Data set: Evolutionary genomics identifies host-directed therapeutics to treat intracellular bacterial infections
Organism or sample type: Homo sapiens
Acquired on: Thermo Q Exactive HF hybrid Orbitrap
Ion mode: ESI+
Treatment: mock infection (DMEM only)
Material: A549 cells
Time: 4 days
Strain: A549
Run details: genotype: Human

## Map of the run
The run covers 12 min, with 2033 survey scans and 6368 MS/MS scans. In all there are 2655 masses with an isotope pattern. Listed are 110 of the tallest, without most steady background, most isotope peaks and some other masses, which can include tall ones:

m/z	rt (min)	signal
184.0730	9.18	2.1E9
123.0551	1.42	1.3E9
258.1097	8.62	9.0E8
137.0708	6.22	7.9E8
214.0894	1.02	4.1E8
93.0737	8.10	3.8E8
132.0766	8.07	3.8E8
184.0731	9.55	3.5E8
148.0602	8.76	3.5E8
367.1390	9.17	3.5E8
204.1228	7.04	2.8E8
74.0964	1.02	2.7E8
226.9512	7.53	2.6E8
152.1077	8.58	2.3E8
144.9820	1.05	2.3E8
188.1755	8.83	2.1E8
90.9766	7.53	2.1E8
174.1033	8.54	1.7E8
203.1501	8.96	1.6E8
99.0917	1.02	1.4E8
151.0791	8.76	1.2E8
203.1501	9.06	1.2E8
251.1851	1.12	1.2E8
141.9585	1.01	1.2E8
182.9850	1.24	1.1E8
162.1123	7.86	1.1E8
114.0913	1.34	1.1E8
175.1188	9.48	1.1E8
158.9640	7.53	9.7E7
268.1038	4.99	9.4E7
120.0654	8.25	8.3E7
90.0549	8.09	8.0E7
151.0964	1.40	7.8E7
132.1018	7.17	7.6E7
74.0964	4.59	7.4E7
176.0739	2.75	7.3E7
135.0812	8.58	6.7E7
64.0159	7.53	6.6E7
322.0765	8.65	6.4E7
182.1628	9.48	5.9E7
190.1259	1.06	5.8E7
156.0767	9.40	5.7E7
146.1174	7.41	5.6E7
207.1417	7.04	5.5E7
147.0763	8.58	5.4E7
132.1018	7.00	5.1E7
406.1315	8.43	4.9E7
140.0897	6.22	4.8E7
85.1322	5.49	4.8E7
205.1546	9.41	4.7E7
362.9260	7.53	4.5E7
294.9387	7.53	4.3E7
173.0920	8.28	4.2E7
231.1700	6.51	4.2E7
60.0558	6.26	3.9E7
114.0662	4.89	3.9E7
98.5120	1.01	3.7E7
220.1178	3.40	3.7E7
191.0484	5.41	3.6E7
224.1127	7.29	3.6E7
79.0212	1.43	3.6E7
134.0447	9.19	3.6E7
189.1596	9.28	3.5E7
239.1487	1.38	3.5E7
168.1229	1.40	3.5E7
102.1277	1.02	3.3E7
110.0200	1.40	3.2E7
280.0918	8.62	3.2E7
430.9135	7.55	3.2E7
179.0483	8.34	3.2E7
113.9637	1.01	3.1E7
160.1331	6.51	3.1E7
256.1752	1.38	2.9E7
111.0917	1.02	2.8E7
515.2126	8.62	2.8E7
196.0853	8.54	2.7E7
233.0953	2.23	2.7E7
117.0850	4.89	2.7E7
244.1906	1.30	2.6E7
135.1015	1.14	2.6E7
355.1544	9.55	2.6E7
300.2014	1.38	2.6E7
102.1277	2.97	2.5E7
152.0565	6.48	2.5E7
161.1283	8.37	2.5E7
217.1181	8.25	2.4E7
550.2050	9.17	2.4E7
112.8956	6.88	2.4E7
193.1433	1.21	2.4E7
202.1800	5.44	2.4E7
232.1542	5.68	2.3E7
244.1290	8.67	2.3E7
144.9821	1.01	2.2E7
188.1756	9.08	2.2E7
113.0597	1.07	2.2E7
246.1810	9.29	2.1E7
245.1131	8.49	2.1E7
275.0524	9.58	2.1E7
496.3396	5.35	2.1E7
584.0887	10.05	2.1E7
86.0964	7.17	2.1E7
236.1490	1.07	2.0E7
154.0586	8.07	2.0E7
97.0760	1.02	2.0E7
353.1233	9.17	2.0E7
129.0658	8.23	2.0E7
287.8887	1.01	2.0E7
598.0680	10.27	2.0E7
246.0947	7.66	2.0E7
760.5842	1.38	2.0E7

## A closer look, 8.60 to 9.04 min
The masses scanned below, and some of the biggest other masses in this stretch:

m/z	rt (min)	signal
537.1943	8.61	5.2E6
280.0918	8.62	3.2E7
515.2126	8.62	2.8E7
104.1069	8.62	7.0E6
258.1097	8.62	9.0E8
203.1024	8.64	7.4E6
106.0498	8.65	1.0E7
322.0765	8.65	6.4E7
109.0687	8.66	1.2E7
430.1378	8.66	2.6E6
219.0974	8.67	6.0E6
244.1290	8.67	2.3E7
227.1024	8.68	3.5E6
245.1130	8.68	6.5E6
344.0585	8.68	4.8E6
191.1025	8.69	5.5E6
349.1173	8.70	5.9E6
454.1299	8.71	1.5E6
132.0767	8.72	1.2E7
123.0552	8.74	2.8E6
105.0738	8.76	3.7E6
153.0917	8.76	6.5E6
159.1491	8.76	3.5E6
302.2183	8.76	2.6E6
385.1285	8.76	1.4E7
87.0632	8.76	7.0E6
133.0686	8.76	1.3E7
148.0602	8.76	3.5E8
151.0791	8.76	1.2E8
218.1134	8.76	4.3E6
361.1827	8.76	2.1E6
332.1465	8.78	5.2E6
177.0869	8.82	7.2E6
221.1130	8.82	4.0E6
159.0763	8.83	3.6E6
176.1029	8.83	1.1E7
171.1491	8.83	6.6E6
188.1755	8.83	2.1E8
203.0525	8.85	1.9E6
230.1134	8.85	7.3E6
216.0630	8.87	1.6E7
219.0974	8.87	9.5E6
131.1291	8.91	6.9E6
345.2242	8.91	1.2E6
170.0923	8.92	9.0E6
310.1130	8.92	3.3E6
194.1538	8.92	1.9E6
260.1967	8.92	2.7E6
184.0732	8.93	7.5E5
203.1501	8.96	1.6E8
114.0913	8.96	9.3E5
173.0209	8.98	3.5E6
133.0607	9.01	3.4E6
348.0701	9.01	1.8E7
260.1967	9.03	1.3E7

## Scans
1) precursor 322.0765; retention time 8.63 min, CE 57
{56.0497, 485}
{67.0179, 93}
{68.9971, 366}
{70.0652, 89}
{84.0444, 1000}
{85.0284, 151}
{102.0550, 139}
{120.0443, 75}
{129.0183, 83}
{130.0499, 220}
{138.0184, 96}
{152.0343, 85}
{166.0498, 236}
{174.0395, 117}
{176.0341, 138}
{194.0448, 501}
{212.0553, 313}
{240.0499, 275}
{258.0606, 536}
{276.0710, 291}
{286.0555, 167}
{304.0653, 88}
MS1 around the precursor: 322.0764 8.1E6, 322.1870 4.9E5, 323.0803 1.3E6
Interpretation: Ion formula C11H16NO10+; adduct and structure open. Confidence 1.00. Likely class: Carboxylic acids and derivatives.
Peak formulas, by exact mass: 304.0653: C11H14NO9+ | 286.0555: C11H12NO8+ | 276.0710: C10H14NO8+ | 258.0606: C10H12NO7+ | 240.0499: C10H10NO6+ | 212.0553: C9H10NO5+ | 194.0448: C9H8NO4+ | 176.0341: C9H6NO3+ | 174.0395: C6H8NO5+ | 166.0498: C8H8NO3+ | 152.0343: C7H6NO3+ | 138.0184: C6H4NO3+ | 130.0499: C5H8NO3+ | 129.0183: C5H5O4+ | 120.0443: C7H6NO+ | 102.0550: C4H8NO2+ | 85.0284: C4H5O2+ | 84.0444: C4H6NO+ | 70.0652: C4H8N+ | 68.9971: C3HO2+ | 67.0179: C4H3O+ | 56.0497: C3H6N+

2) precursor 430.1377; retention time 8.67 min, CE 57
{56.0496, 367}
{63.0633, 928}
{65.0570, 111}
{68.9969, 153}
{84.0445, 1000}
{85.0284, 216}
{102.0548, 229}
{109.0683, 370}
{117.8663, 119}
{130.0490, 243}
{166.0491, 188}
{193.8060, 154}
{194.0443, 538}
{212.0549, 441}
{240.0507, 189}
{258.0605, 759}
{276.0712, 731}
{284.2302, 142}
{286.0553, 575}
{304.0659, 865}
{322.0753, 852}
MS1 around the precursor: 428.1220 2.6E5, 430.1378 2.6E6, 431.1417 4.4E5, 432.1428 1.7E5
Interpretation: Fragments with one fitting formula: 102.0548 C4H8NO2+, 85.0284 C4H5O2+, 84.0445 C4H6NO+, 56.0496 C3H6N+. Commonly read as 84.0445 (glutamate or glutamine fragment), though other structures fit.

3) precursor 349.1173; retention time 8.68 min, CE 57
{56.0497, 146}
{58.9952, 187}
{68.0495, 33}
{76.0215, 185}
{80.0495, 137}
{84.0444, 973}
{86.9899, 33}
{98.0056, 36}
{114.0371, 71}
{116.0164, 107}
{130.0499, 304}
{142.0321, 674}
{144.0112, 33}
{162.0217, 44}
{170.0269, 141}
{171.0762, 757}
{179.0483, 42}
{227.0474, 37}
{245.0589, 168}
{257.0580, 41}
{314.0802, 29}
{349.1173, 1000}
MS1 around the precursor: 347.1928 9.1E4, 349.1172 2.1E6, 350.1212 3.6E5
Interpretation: Ion C12H21N4O6S+, likely [M+H]+ of C12H20N4O6S; structure open. Confidence 0.92. Likely class: Carboxylic acids and derivatives.
Peak formulas, by exact mass: 349.1173: C12H21N4O6S+ precursor | 245.0589: C9H13N2O4S+ | 179.0483: C5H11N2O3S+ | 171.0762: C7H11N2O3+ | 170.0269: C7H8NO2S+ | 162.0217: C5H8NO3S+ | 142.0321: C6H8NOS+ | 130.0499: C5H8NO3+ | 116.0164: C4H6NOS+ | 114.0371: C5H8NS+ | 84.0444: C4H6NO+ | 80.0495: C5H6N+ | 76.0215: C2H6NS+ | 58.9952: C2H3S+ | 56.0497: C3H6N+

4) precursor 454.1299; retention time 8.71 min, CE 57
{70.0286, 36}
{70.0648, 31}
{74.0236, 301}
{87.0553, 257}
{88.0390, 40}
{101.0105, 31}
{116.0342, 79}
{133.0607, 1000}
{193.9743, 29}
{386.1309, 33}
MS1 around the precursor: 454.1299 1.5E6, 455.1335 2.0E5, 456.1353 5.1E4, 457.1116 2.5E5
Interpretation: Ion C15H24N3O13+; neutral C15H23N3O13, RDBE 6; structure open.
Peak formulas, by exact mass: 133.0607: C4H9N2O3+ | 116.0342: C4H6NO3+ | 88.0390: C3H6NO2+ | 87.0553: C3H7N2O+ | 74.0236: C2H4NO2+

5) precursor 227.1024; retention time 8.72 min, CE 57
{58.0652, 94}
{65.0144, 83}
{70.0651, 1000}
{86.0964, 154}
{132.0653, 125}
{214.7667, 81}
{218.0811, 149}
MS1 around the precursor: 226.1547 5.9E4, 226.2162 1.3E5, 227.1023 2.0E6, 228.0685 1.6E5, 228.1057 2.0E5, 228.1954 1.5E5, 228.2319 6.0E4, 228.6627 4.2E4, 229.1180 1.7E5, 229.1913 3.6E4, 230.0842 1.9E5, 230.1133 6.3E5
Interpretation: Ion formula C10H15N2O4+; adduct and structure open. Confidence 0.98.
Peak formulas, by exact mass: 132.0653: C5H10NO3+ | 86.0964: C5H12N+ | 70.0651: C4H8N+ | 65.0144: C3HN2+ | 58.0652: C3H8N+

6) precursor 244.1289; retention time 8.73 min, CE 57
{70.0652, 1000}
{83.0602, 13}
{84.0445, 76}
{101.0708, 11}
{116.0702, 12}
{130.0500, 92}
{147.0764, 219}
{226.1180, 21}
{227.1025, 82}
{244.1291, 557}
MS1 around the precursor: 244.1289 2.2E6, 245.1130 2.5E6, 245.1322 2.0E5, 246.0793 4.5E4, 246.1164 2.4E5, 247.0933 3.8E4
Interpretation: Likely Pro-Gln, NC(=O)CCC(NC(=O)C1CCCN1)C(=O)O or a close isomer (C10H17N3O4, [M+H]+). Confidence 0.84. Likely class: Carboxylic acids and derivatives.
Peak formulas, by exact mass: 244.1291: C10H18N3O4+ precursor | 227.1025: C10H15N2O4+ | 147.0764: C5H11N2O3+ | 130.0500: C5H8NO3+ | 84.0445: C4H6NO+ | 70.0652: C4H8N+

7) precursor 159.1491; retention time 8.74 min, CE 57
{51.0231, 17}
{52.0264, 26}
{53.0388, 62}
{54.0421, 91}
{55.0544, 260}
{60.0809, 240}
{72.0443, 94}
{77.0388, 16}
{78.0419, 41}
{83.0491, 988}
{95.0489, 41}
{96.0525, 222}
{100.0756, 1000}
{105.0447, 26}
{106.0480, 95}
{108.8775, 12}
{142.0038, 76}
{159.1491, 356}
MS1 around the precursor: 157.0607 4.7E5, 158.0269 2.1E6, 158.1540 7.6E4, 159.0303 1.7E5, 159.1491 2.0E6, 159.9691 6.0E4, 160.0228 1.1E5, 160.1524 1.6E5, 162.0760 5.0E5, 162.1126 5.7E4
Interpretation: Ion formula C8H19N2O+; adduct and structure open. Confidence 1.00.
Ranked candidates for C8H19N2O [M]+: (5-amino-5-oxopentyl)-trimethylazanium, C[N+](C)(C)CCCCC(N)=O, p=0.07 | (5-amino-5-oxopentan-2-yl)-trimethylazanium, CC(CCC(N)=O)[N+](C)(C)C, p=0.04 | CC(CC(N)=O)C[N+](C)(C)C (in silico), p=0.03 | not listed, p=0.86
Peak formulas, by exact mass: 159.1491: C8H19N2O+ precursor | 100.0756: C5H10NO+ | 83.0491: C5H7O+ | 72.0443: C3H6NO+ | 60.0809: C3H10N+ | 55.0544: C4H7+ | 53.0388: C4H5+

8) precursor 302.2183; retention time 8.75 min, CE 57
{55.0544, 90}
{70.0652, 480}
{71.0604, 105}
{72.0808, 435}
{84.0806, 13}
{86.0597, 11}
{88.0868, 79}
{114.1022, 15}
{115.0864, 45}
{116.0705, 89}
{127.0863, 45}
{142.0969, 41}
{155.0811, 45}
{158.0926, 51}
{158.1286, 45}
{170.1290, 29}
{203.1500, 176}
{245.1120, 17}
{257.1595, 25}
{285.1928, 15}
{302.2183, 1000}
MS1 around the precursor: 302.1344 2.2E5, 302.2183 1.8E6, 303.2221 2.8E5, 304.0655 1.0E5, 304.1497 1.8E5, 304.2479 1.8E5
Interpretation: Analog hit: Valylarginine | CC(C)C(N)C(=O)NC(CCCN=C(N)N)C(=O)O | [M+H]+ | delta +28.0313 | +C2H4. 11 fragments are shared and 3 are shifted. So [M+H]+ of C13H27N5O3. The formula is firmer than the structure.
Peak formulas, by exact mass: 302.2183: C13H28N5O3+ precursor | 285.1928: C13H25N4O3+ | 203.1500: C8H19N4O2+ | 170.1290: C8H16N3O+ | 158.1286: C7H16N3O+ | 158.0926: C6H12N3O2+ | 142.0969: C6H12N3O+ | 127.0863: C6H11N2O+ | 116.0705: C5H10NO2+ | 115.0864: C5H11N2O+ | 114.1022: C5H12N3+ | 88.0868: C3H10N3+ | 84.0806: C5H10N+ | 72.0808: C4H10N+ | 70.0652: C4H8N+ | 55.0544: C4H7+

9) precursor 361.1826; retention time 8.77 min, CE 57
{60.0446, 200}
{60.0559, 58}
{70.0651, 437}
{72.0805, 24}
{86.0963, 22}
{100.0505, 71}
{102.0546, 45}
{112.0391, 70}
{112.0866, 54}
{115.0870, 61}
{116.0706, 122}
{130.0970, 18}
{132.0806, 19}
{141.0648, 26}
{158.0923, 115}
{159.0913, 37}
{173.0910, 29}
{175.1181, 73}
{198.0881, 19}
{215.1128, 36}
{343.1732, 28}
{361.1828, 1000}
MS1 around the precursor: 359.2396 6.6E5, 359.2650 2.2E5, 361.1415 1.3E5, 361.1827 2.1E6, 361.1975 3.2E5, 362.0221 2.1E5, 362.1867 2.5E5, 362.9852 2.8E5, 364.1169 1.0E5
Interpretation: Ion C13H25N6O6+, likely [M+H]+ of C13H24N6O6; structure open. Confidence 0.96. Likely class: Polypeptides.
Peak formulas, by exact mass: 361.1828: C13H25N6O6+ precursor | 343.1732: C13H23N6O5+ | 198.0881: C8H12N3O3+ | 175.1181: C6H15N4O2+ | 159.0913: C10H11N2+ | 158.0923: C6H12N3O2+ | 132.0806: C9H10N+ | 130.0970: C5H12N3O+ | 116.0706: C5H10NO2+ | 115.0870: C5H11N2O+ | 112.0866: C5H10N3+ | 112.0391: C5H6NO2+ | 102.0546: C4H8NO2+ | 100.0505: C3H6N3O+ | 86.0963: C5H12N+ | 72.0805: C4H10N+ | 70.0651: C4H8N+ | 60.0446: C2H6NO+

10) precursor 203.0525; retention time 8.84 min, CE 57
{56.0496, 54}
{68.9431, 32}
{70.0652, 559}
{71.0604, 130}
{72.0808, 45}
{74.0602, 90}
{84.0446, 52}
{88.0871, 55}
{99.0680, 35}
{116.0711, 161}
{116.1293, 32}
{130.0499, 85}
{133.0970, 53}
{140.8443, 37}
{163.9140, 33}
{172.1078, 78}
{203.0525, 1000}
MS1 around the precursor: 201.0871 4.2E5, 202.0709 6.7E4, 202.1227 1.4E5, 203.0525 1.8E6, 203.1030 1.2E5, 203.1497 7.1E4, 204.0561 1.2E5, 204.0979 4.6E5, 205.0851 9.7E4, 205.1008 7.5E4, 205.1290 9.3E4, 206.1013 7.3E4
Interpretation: Fragments with one fitting formula: 130.0499 C5H8NO3+, 84.0446 C4H6NO+, 71.0604 C3H7N2+, 56.0496 C3H6N+.

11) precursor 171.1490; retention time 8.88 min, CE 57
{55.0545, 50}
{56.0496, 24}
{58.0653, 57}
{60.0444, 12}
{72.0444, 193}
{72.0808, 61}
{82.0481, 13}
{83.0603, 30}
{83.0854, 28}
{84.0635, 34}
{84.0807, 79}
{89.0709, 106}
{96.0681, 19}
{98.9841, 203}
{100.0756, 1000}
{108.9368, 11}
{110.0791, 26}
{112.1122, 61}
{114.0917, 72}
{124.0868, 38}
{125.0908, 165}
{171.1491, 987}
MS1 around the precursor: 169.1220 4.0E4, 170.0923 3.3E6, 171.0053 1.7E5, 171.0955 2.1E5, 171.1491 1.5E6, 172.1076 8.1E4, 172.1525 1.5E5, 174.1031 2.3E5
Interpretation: Ion formula C9H19N2O+; adduct and structure open. Confidence 1.00.
Ranked candidates for C9H18N2O [M+H]+: N-(3-pyrrolidin-1-ylpropyl)acetamide, CC(=O)NCCCN1CCCC1 (in silico), p=0.11 | not listed, p=0.89
Peak formulas, by exact mass: 171.1491: C9H19N2O+ precursor | 114.0917: C6H12NO+ | 112.1122: C7H14N+ | 100.0756: C5H10NO+ | 89.0709: C3H9N2O+ | 84.0807: C5H10N+ | 72.0808: C4H10N+ | 72.0444: C3H6NO+ | 58.0653: C3H8N+ | 55.0545: C4H7+

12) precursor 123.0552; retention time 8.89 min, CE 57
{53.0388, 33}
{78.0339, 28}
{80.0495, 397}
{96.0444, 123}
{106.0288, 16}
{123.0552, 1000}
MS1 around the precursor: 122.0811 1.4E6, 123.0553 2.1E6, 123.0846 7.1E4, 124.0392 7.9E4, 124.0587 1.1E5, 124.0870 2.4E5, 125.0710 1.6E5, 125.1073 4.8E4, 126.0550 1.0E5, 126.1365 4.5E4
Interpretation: C6H6N2O, seen as [M+H]+. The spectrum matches Nicotinamide, NC(=O)c1cccnc1 (MSI level 2).
Peak formulas, by exact mass: 123.0552: C6H7N2O+ precursor | 106.0288: C6H4NO+ | 96.0444: C5H6NO+ | 80.0495: C5H6N+ | 78.0339: C5H4N+ | 53.0388: C4H5+

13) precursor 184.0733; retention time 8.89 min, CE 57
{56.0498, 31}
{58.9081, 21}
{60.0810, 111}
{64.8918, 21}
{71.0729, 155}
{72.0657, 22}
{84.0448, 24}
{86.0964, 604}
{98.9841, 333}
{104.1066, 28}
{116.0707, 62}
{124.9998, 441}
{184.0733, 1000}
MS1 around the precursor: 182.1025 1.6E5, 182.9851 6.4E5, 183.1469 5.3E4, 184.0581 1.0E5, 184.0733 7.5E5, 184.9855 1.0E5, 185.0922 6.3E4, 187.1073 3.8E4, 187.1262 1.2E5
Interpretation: Ion formula C5H15NO4P+; adduct and structure open. Confidence 1.00.
Peak formulas, by exact mass: 184.0733: C5H15NO4P+ precursor | 124.9998: C2H6O4P+ | 104.1066: C5H14NO+ | 98.9841: H4O4P+ | 86.0964: C5H12N+ | 60.0810: C3H10N+ | 56.0498: C3H6N+

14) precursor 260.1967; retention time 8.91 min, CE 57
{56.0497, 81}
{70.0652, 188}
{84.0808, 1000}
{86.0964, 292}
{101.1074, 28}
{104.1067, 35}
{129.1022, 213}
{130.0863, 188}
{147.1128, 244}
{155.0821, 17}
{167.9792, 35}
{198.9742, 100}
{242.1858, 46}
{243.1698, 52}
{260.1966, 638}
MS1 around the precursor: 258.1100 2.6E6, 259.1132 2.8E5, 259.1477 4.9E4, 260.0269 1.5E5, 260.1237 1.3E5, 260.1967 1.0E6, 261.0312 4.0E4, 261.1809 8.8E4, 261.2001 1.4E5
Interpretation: C12H25N3O3, seen as [M+H]+. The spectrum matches H-Lys-Leu-OH, O=C(NC(CC(C)C)C(=O)O)C(N)CCCCN (MSI level 2). Ambiguous: isoleucyl-lysine (CCC(C)C(N)C(=O)NC(CCCCN)C(=O)O) fits too.
Peak formulas, by exact mass: 260.1966: C12H26N3O3+ precursor | 243.1698: C12H23N2O3+ | 242.1858: C12H24N3O2+ | 147.1128: C6H15N2O2+ | 130.0863: C6H12NO2+ | 129.1022: C6H13N2O+ | 101.1074: C5H13N2+ | 86.0964: C5H12N+ | 84.0808: C5H10N+ | 56.0497: C3H6N+

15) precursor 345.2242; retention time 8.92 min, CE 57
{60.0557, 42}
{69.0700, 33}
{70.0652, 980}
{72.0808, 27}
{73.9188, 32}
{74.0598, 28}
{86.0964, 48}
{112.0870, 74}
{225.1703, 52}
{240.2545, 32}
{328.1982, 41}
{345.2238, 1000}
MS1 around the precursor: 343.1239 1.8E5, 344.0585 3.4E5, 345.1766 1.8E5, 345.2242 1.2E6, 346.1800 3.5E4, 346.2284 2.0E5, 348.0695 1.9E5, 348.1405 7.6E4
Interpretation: Ion C14H29N6O4+, likely [M+H]+ of C14H28N6O4; structure open. Confidence 0.99. Likely class: Polypeptides.
Ranked candidates for C14H28N6O4 [M+H]+: Arg-Ile-Gly, CCC(C)C(NC(=O)C(N)CCCN=C(N)N)C(=O)NCC(=O)O, p=0.29 | not listed, p=0.71
Peak formulas, by exact mass: 345.2238: C14H29N6O4+ precursor | 328.1982: C14H26N5O4+ | 225.1703: C11H21N4O+ | 112.0870: C5H10N3+ | 86.0964: C5H12N+ | 70.0652: C4H8N+

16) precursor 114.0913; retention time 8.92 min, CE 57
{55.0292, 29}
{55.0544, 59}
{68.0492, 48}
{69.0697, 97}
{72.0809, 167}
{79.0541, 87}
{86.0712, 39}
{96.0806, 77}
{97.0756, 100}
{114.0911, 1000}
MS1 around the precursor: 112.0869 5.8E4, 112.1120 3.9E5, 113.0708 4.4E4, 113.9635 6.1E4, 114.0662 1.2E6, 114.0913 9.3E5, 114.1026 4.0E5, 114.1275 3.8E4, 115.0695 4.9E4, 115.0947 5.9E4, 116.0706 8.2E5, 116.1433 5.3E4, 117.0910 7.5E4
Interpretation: Ion formula C6H12NO+; adduct and structure open. May be an in-source fragment. Confidence 1.00.
Peak formulas, by exact mass: 114.0911: C6H12NO+ precursor | 96.0806: C6H10N+ | 79.0541: C6H7+ | 72.0809: C4H10N+ | 69.0697: C5H9+ | 68.0492: C4H6N+ | 55.0544: C4H7+

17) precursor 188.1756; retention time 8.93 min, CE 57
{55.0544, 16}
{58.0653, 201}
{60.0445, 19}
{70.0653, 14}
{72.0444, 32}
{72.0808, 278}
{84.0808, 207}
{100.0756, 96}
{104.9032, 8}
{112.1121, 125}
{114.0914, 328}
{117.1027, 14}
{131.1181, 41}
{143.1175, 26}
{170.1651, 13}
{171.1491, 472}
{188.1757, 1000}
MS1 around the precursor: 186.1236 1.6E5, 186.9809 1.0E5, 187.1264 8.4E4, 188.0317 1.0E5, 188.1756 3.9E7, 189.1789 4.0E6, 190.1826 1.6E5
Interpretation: C9H21N3O, seen as [M+H]+. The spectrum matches N8-Acetylspermidine, NCCCNCCCCN=C(C)O (MSI level 2). A positional isomer or stereoisomer could give the same spectrum. Class: Organic acids and derivatives > Carboximidic acids and derivatives.
Peak formulas, by exact mass: 188.1757: C9H22N3O+ precursor | 171.1491: C9H19N2O+ | 170.1651: C9H20N3+ | 143.1175: C7H15N2O+ | 131.1181: C6H15N2O+ (piece *NCCCCN=C(C)O) | 114.0914: C6H12NO+ (piece *CCCCN=C(C)O) | 112.1121: C7H14N+ | 100.0756: C5H10NO+ (piece *CCCN=C(C)O) | 84.0808: C5H10N+ | 72.0808: C4H10N+ | 72.0444: C3H6NO+ | 70.0653: C4H8N+ | 60.0445: C2H6NO+ | 58.0653: C3H8N+ | 55.0544: C4H7+

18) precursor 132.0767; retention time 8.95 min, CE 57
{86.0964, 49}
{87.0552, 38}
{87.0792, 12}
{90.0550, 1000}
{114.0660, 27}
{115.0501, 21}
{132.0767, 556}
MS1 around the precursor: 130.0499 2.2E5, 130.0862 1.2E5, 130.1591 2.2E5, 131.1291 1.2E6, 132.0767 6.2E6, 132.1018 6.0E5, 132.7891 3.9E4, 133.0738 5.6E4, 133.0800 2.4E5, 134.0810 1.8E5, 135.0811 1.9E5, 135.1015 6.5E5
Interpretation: Creatine, C4H9N3O2, [M+H]+, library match (level 2). SMILES O=C(O)CN(C)C(=N)N.
Peak formulas, by exact mass: 132.0767: C4H10N3O2+ precursor | 115.0501: C4H7N2O2+ | 114.0660: C4H8N3O+ | 90.0550: C3H8NO2+ | 87.0552: C3H7N2O+

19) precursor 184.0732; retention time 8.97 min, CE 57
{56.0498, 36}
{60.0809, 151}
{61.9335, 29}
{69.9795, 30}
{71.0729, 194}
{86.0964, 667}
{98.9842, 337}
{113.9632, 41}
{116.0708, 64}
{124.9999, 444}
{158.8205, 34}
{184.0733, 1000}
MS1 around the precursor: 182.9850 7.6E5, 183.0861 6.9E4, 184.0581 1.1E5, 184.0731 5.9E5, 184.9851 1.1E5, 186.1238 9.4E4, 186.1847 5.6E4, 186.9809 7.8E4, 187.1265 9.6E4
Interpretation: Ion formula C5H15NO4P+; adduct and structure open. Confidence 1.00.
Peak formulas, by exact mass: 184.0733: C5H15NO4P+ precursor | 124.9999: C2H6O4P+ | 98.9842: H4O4P+ | 86.0964: C5H12N+ | 60.0809: C3H10N+ | 56.0498: C3H6N+

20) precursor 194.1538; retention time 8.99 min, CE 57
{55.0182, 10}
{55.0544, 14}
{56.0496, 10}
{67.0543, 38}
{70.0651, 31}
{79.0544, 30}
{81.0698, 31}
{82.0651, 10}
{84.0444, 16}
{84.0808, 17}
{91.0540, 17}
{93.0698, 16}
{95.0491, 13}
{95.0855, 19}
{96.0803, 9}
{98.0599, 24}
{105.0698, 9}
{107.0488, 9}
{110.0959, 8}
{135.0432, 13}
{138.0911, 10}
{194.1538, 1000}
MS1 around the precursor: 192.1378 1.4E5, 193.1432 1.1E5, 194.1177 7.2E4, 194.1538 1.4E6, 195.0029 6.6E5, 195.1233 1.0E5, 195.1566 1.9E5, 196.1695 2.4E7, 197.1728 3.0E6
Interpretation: Ion C12H20NO+, likely [M+H]+ of C12H19NO; structure open. Confidence 0.85.
Ranked candidates for C12H19NO [M+H]+: 1-azatricyclo[7.3.1.05,13]tridecan-2-one, O=C1CCC2CCCC3CCCN1C32, p=0.15 | 4-methyl-9-azatricyclo[7.3.0.03,5]dodecan-8-one, CC1C2CCC(=O)N3CCCC3CC12, p=0.06 | C=CCC1CCCC(=O)N2CCCC12, p=0.05 | not listed, p=0.74
Peak formulas, by exact mass: 194.1538: C12H20NO+ precursor | 138.0911: C8H12NO+ | 110.0959: C7H12N+ | 107.0488: C7H7O+ | 105.0698: C8H9+ | 98.0599: C5H8NO+ | 96.0803: C6H10N+ | 95.0855: C7H11+ | 95.0491: C6H7O+ | 93.0698: C7H9+ | 91.0540: C7H7+ | 84.0808: C5H10N+ | 84.0444: C4H6NO+ | 82.0651: C5H8N+ | 81.0698: C6H9+ | 79.0544: C6H7+ | 70.0651: C4H8N+ | 67.0543: C5H7+ | 56.0496: C3H6N+ | 55.0544: C4H7+ | 55.0182: C3H3O+

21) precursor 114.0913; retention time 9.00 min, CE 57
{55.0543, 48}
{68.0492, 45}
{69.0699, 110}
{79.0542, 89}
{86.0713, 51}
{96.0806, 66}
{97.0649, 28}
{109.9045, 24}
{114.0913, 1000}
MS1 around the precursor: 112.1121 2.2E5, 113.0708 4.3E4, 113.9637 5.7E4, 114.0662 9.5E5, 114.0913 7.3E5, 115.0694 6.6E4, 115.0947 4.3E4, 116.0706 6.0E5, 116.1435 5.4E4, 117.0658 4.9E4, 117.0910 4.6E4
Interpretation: Ion formula C6H12NO+; adduct and structure open. May be an in-source fragment. Confidence 1.00.
Peak formulas, by exact mass: 114.0913: C6H12NO+ precursor | 97.0649: C6H9O+ | 96.0806: C6H10N+ | 79.0542: C6H7+ | 69.0699: C5H9+ | 68.0492: C4H6N+ | 55.0543: C4H7+

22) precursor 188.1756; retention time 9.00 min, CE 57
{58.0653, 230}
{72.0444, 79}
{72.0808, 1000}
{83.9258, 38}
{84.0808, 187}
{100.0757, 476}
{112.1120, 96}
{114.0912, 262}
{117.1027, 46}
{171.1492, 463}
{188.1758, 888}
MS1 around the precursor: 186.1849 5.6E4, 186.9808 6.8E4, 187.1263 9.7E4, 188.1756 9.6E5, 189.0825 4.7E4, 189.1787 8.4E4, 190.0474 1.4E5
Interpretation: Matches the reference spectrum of N1-Acetylspermidine. Formula C9H21N3O, ion [M+H]+, structure CC(=O)NCCCNCCCCN. Class: Organic acids and derivatives / Carboximidic acids and derivatives.
Peak formulas, by exact mass: 188.1758: C9H22N3O+ precursor | 171.1492: C9H19N2O+ | 117.1027: C5H13N2O+ (piece *NCCCNC(C)=O) | 114.0912: C6H12NO+ | 112.1120: C7H14N+ | 100.0757: C5H10NO+ (piece *CCCNC(C)=O) | 84.0808: C5H10N+ | 72.0808: C4H10N+ (piece *CCCCN) | 72.0444: C3H6NO+ | 58.0653: C3H8N+

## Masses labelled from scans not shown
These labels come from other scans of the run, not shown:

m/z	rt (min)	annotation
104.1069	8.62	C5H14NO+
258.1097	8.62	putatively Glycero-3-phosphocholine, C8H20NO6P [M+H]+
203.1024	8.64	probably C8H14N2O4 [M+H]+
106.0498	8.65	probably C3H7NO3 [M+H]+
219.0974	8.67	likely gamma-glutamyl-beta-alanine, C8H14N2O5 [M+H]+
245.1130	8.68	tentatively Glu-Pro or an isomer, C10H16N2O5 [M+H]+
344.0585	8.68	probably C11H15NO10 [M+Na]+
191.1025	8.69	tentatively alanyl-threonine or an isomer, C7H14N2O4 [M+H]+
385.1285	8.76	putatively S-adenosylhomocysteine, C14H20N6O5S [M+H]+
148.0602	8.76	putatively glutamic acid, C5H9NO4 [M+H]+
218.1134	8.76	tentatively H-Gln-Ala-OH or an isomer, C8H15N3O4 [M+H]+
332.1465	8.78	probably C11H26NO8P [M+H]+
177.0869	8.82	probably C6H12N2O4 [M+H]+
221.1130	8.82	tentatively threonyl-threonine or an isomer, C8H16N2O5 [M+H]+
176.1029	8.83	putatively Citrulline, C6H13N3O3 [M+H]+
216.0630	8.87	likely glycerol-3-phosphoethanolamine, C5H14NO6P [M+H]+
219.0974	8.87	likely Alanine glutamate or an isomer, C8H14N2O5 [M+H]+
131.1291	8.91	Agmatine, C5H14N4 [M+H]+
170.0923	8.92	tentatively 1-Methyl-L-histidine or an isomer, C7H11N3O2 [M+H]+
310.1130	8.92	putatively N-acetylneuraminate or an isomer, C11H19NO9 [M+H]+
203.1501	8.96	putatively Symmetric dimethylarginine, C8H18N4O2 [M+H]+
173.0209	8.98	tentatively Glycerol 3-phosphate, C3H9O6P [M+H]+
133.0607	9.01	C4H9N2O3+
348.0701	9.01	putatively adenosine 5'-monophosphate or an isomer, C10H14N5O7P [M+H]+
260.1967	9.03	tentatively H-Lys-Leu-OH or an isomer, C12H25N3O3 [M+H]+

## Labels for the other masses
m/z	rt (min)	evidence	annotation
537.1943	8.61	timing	probably [2M+Na]+ of the molecule that gives 258.1097 (putatively Glycero-3-phosphocholine)
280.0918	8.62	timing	probably [M+Na]+ of the molecule that gives 258.1097 (putatively Glycero-3-phosphocholine)
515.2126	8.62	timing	probably [2M+H]+ of the molecule that gives 258.1097 (putatively Glycero-3-phosphocholine)
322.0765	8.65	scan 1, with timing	probably [M+H]+ of the molecule that gives 344.0585 (C11H15NO10)
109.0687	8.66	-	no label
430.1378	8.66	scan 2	no label
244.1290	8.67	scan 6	likely Pro-Gln or an isomer, C10H17N3O4 [M+H]+
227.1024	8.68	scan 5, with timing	probably [M+H-NH3]+ of the molecule that gives 244.1290 (likely Pro-Gln or an isomer)
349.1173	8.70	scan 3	probably C12H20N4O6S [M+H]+
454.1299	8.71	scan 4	C15H24N3O13+
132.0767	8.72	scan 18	putatively Creatine, C4H9N3O2 [M+H]+
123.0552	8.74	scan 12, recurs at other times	putatively Nicotinamide, C6H6N2O [M+H]+ (perhaps background, or a peak's tail)
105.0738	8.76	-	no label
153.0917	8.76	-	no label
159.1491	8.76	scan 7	C8H19N2O+
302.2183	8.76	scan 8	probably C13H27N5O3 [M+H]+
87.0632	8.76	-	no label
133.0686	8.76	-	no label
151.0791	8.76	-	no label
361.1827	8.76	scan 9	probably C13H24N6O6 [M+H]+
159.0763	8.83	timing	probably [M+H-NH3]+ of the molecule that gives 176.1029 (putatively Citrulline)
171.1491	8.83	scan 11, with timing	probably [M+H-NH3]+ of the molecule that gives 188.1755 (putatively N8-Acetylspermidine)
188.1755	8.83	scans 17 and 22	putatively N8-Acetylspermidine, C9H21N3O [M+H]+
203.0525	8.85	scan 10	no label
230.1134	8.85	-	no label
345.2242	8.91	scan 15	probably C14H28N6O4 [M+H]+
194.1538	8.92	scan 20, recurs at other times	probably C12H19NO [M+H]+ (perhaps background, or a peak's tail)
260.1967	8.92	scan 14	putatively H-Lys-Leu-OH or an isomer, C12H25N3O3 [M+H]+
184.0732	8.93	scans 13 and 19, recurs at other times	C5H15NO4P+ (perhaps background, or a peak's tail)
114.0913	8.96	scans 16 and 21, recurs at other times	C6H12NO+ (perhaps background, or a peak's tail)

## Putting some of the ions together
- At 8.62 min, 4 masses probably come from one molecule, putatively Glycero-3-phosphocholine (C8H20NO6P): 258.1097 [M+H]+, 280.0918 [M+Na]+, 515.2126 [2M+H]+ and 537.1943 [2M+Na]+.
- At 8.67 min, 2 masses probably come from one molecule, likely Pro-Gln or an isomer (C10H17N3O4): 244.1290 [M+H]+ and 227.1024 [M+H-NH3]+.
- At 8.68 min, 2 masses probably come from one molecule, C11H15NO10: 344.0585 [M+Na]+ and 322.0765 [M+H]+.
- At 8.83 min, 2 masses probably come from one molecule, putatively Citrulline (C6H13N3O3): 176.1029 [M+H]+ and 159.0763 [M+H-NH3]+.
- At 8.83 min, 2 masses probably come from one molecule, putatively N8-Acetylspermidine (C9H21N3O): 188.1755 [M+H]+ and 171.1491 [M+H-NH3]+.